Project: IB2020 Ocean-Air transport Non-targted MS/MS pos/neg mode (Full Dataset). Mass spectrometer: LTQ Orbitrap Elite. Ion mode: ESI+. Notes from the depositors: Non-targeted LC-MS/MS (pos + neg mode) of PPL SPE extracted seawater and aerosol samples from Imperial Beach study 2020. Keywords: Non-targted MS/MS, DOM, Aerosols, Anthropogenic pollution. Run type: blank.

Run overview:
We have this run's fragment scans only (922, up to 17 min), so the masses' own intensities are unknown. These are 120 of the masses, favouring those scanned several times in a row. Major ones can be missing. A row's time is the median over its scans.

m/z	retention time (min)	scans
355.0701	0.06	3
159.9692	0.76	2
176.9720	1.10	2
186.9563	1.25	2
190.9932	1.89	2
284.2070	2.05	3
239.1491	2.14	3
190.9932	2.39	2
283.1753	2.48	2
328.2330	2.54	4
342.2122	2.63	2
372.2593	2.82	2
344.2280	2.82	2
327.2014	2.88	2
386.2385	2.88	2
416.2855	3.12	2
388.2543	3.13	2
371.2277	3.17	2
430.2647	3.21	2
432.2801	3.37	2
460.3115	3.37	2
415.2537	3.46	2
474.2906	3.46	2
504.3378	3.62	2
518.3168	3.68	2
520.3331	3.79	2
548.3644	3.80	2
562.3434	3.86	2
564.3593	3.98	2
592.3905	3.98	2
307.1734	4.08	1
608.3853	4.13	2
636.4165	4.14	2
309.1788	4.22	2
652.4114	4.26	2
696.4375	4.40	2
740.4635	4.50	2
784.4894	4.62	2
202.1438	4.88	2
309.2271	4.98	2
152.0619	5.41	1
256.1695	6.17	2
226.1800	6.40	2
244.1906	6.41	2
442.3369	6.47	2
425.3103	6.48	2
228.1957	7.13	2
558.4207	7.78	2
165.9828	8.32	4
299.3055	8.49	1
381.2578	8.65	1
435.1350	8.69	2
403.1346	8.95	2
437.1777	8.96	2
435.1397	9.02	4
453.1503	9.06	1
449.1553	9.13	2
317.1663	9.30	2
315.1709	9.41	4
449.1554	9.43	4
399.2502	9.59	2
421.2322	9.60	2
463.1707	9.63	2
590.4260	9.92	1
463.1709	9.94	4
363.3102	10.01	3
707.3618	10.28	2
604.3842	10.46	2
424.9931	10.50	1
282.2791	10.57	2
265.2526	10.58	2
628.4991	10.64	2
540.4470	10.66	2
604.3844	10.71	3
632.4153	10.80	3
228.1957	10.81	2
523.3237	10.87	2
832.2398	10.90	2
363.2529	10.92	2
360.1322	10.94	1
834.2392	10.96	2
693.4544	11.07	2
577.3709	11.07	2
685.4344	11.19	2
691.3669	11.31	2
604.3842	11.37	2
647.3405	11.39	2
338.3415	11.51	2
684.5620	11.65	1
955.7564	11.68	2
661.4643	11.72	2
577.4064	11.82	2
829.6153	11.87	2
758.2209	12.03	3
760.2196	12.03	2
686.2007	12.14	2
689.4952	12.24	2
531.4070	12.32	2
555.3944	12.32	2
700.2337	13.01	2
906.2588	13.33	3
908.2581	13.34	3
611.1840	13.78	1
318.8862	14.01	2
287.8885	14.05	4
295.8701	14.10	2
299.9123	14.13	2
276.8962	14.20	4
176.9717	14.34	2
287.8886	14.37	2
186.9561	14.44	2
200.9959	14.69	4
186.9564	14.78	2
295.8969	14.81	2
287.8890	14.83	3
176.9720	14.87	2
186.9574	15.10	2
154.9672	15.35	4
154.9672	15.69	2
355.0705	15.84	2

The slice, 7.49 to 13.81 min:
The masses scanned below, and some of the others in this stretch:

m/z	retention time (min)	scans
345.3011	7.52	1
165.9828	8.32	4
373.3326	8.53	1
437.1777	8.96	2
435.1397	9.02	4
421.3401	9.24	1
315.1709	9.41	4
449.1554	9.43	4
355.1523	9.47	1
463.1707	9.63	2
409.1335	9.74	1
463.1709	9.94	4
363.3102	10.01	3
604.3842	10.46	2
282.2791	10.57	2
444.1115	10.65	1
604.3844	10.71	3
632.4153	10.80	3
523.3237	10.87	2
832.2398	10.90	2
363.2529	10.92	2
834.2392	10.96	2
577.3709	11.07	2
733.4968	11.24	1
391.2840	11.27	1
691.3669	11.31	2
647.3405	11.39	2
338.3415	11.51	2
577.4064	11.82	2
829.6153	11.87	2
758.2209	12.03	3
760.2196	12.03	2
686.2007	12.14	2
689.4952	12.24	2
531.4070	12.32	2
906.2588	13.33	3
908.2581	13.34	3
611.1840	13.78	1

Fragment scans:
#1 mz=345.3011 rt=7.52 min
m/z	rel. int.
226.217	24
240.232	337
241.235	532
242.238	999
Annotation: Best ion formula, uncertain: C19H39N2O3+. What was isolated is the M+2 isotope of that ion.

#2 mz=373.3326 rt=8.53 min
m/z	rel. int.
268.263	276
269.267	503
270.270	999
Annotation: Best ion formula, uncertain: C21H43N2O3+. What was isolated is the M+2 isotope of that ion.

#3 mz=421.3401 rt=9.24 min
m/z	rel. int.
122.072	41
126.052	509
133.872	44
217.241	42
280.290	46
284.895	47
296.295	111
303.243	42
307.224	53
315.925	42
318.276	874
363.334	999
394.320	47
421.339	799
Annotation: [M+Na]+ of C23H46N2O3; probably pendecamaine, CCCCCCCCCCCCCCCC(=O)NCCC[N+](C)(C)CC(=O)[O-] or a near isomer. (p = 0.77).
Assigned peaks: 126.052 = C4H9NNaO2+; 307.224 = C17H32NaO3+; 318.276 = C19H37NNaO+; 363.334 = C21H44N2NaO+ (loss of C2H2O2); 421.339 = C23H46N2NaO3+ precursor

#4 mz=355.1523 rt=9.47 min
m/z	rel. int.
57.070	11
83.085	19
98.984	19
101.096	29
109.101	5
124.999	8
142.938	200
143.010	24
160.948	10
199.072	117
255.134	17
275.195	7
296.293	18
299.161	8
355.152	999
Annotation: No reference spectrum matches. No formula scored well.

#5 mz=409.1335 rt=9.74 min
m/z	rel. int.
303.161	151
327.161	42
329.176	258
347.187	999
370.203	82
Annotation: Best ion formula, uncertain: C15H32NaO5P2S+.

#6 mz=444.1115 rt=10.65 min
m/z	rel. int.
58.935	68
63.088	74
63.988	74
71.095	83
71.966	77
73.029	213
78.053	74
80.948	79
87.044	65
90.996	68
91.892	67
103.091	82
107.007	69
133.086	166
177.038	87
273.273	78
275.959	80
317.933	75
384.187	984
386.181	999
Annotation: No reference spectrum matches. No formula scored well.

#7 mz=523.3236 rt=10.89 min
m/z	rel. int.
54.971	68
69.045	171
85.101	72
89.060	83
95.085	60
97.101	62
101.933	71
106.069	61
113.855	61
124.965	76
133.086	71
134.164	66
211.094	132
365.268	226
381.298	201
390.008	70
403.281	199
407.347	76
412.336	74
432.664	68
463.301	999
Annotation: Likely formula C27H48O8 ([M+Na]+, ion C27H48NaO8+). (p = 0.96).
Ranked candidates for C27H48O8 [M+Na]+: 0.28 2,3-diacetyloxypropyl 12-acetyloxyoctadecanoate, CCCCCCC(CCCCCCCCCCC(=O)OCC(COC(C)=O)OC(C)=O)OC(C)=O; 0.08 CCCCCCCC(CCCCCCCCCC(=O)OCC(COC(C)=O)OC(C)=O)OC(C)=O; 0.05 1,3-diacetyloxypropan-2-yl 10-acetyloxyoctadecanoate, CCCCCCCCC(CCCCCCCCC(=O)OC(COC(C)=O)COC(C)=O)OC(C)=O; 0.03 1,3-diacetyloxypropan-2-yl 9-acetyloxyoctadecanoate, CCCCCCCCCC(CCCCCCCC(=O)OC(COC(C)=O)COC(C)=O)OC(C)=O; 0.56 none of these
Assigned peaks: 85.101 = C6H13+; 95.085 = C7H11+; 97.101 = C7H13+; 211.094 = C9H16NaO4+; 365.268 = C22H37O4+; 381.298 = C23H41O4+; 403.281 = C23H40NaO4+; 463.301 = C25H44NaO6+ (loss of C2H4O2)

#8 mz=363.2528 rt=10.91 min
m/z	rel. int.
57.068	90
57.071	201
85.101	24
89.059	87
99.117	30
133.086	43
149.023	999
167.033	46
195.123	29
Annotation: Likely formula C22H34O4 ([M+H]+, ion C22H35O4+). (p = 0.98). Likely class: Benzene and substituted derivatives.
Ranked candidates for C22H34O4 [M+H]+: 0.20 Diisoheptyl phthalate, CC(C)CCCCOC(=O)c1ccccc1C(=O)OCCCCC(C)C; 0.20 Diheptyl phthalate, CCCCCCCOC(=O)c1ccccc1C(=O)OCCCCCCC; 0.05 bis(2,4-dimethylpentan-3-yl) benzene-1,2-dicarboxylate, CC(C)C(OC(=O)c1ccccc1C(=O)OC(C(C)C)C(C)C)C(C)C; 0.55 none of these
Assigned peaks: 149.023 = C8H5O3+; 167.033 = C8H7O4+

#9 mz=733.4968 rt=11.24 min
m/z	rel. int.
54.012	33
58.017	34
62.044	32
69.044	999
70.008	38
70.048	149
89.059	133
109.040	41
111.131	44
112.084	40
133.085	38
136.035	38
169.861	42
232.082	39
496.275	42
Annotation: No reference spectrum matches. No formula scored well.

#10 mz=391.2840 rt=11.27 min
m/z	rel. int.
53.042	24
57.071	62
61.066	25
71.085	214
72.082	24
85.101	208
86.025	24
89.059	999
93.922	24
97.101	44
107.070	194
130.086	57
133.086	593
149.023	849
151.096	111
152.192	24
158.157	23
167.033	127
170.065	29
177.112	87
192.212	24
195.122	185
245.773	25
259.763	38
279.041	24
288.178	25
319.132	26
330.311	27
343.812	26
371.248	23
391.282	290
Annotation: Likely formula C24H38O4 ([M+H]+, ion C24H39O4+). (p = 0.86).
Assigned peaks: 57.071 = C4H9+; 71.085 = C5H11+; 85.101 = C6H13+; 97.101 = C7H13+; 107.070 = C4H11O3+; 149.023 = C8H5O3+; 151.096 = C6H15O4+; 167.033 = C8H7O4+; 391.282 = C24H39O4+ precursor

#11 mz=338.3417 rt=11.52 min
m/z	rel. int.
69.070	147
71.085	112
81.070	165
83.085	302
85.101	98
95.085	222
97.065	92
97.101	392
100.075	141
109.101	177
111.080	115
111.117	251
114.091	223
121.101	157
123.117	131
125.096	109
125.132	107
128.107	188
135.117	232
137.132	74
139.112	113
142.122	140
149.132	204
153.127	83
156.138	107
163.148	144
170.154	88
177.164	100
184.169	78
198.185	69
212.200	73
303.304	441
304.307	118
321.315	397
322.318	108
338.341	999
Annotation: Lipid FA 22:1 amide (C22H43NO, [M+H]+), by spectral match. (fatty acid amide).
Assigned peaks: 81.070 = C6H9+; 83.085 = C6H11+; 85.101 = C6H13+; 95.085 = C7H11+; 97.065 = C6H9O+; 97.101 = C7H13+; 100.075 = C5H10NO+; 109.101 = C8H13+; 111.080 = C7H11O+; 111.117 = C8H15+; 114.091 = C6H12NO+; 121.101 = C9H13+; 123.117 = C9H15+; 125.096 = C8H13O+; 125.132 = C9H17+; 128.107 = C7H14NO+; 135.117 = C10H15+; 137.132 = C10H17+; 139.112 = C9H15O+; 142.122 = C8H16NO+; 149.132 = C11H17+; 153.127 = C10H17O+; 156.138 = C9H18NO+; 163.148 = C12H19+; 170.154 = C10H20NO+; 177.164 = C13H21+; 184.169 = C11H22NO+; 198.185 = C12H24NO+; 212.200 = C13H26NO+; 303.304 = C22H39+ (loss of H2O + NH3); 321.315 = C22H41O+ (loss of NH3); 338.341 = C22H44NO+ precursor

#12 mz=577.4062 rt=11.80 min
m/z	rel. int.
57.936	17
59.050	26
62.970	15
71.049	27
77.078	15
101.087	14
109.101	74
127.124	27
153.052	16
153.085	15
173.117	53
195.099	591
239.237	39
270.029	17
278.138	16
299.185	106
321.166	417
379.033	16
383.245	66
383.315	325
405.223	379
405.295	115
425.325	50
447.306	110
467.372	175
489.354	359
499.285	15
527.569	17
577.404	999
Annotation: Likely formula C32H58O7 ([M+Na]+, ion C32H58NaO7+). (p = 0.98). Likely class: Glycerolipids.
Assigned peaks: 59.050 = C3H7O+; 71.049 = C4H7O+; 109.101 = C8H13+; 173.117 = C9H17O3+; 195.099 = C9H16NaO3+; 239.237 = C16H31O+; 299.185 = C16H27O5+; 321.166 = C16H26NaO5+; 383.315 = C23H43O4+; 405.223 = C21H34NaO6+; 425.325 = C25H45O5+; 447.306 = C25H44NaO5+; 467.372 = C28H51O5+; 489.354 = C28H50NaO5+ (loss of C4H8O2); 577.404 = C32H58NaO7+ precursor

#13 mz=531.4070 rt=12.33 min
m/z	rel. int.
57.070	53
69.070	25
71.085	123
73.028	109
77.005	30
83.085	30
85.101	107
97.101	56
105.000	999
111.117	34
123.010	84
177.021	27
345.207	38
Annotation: C30H58O5S, [M+H]+: CCCCCCCCCCCCOC(=O)CCSCCC(=O)OCCCCCCC(O)CCCCC or an isomer (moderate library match). Chain, branch and double-bond positions are not determined. Belongs to Organic acids and derivatives / Carboxylic acids and derivatives.
Assigned peaks: 71.085 = C5H11+; 73.028 = C3H5O2+; 77.005 = C2H5OS+; 83.085 = C6H11+; 85.101 = C6H13+; 97.101 = C7H13+; 105.000 = C3H5O2S+; 111.117 = C8H15+; 123.010 = C3H7O3S+; 177.021 = C6H9O4S+

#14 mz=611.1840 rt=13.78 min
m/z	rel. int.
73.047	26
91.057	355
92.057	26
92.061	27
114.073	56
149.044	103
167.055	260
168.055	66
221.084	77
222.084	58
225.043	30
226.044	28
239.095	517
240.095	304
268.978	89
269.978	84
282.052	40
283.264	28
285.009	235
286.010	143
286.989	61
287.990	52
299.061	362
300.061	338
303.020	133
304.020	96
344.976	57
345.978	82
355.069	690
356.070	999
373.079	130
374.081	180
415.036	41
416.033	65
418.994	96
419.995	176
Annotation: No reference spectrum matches. No formula scored well.

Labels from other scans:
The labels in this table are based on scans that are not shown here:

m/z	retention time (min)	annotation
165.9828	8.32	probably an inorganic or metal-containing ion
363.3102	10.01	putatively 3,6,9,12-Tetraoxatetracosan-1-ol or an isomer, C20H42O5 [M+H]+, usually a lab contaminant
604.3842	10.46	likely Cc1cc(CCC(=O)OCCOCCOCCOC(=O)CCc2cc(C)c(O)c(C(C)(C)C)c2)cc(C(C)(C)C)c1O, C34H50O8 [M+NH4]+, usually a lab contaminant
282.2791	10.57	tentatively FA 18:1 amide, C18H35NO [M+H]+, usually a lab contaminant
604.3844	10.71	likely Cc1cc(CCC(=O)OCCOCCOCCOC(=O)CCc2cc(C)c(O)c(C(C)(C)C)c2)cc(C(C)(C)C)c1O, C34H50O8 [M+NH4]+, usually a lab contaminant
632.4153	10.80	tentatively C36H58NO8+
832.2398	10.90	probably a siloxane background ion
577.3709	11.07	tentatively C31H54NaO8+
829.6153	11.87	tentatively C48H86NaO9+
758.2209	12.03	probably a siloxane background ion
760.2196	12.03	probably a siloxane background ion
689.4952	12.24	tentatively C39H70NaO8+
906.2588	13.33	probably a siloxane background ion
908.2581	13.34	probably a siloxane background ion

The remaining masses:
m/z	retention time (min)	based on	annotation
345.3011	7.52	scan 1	perhaps an isotope peak of C19H39N2O3+
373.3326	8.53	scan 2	perhaps an isotope peak of C21H43N2O3+
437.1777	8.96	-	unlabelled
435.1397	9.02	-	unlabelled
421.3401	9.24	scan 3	likely pendecamaine or an isomer, C23H46N2O3 [M+Na]+, usually a lab contaminant
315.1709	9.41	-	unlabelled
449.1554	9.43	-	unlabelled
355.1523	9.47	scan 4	unlabelled
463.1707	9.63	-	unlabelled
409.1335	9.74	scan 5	tentatively C15H32NaO5P2S+
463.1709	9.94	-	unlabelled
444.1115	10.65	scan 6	unlabelled
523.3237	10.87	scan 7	probably C27H48O8 [M+Na]+
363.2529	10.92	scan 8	probably C22H34O4 [M+H]+
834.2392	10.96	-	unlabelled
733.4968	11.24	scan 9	unlabelled
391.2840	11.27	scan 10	probably C24H38O4 [M+H]+
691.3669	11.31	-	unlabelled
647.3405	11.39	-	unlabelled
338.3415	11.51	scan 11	putatively FA 22:1 amide, C22H43NO [M+H]+, usually a lab contaminant
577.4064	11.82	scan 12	probably C32H58O7 [M+Na]+
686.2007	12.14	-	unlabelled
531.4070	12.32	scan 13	tentatively CCCCCCCCCCCCOC(=O)CCSCCC(=O)OCCCCCCC(O)CCCCC or an isomer, C30H58O5S [M+H]+, usually a lab contaminant
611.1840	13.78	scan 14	unlabelled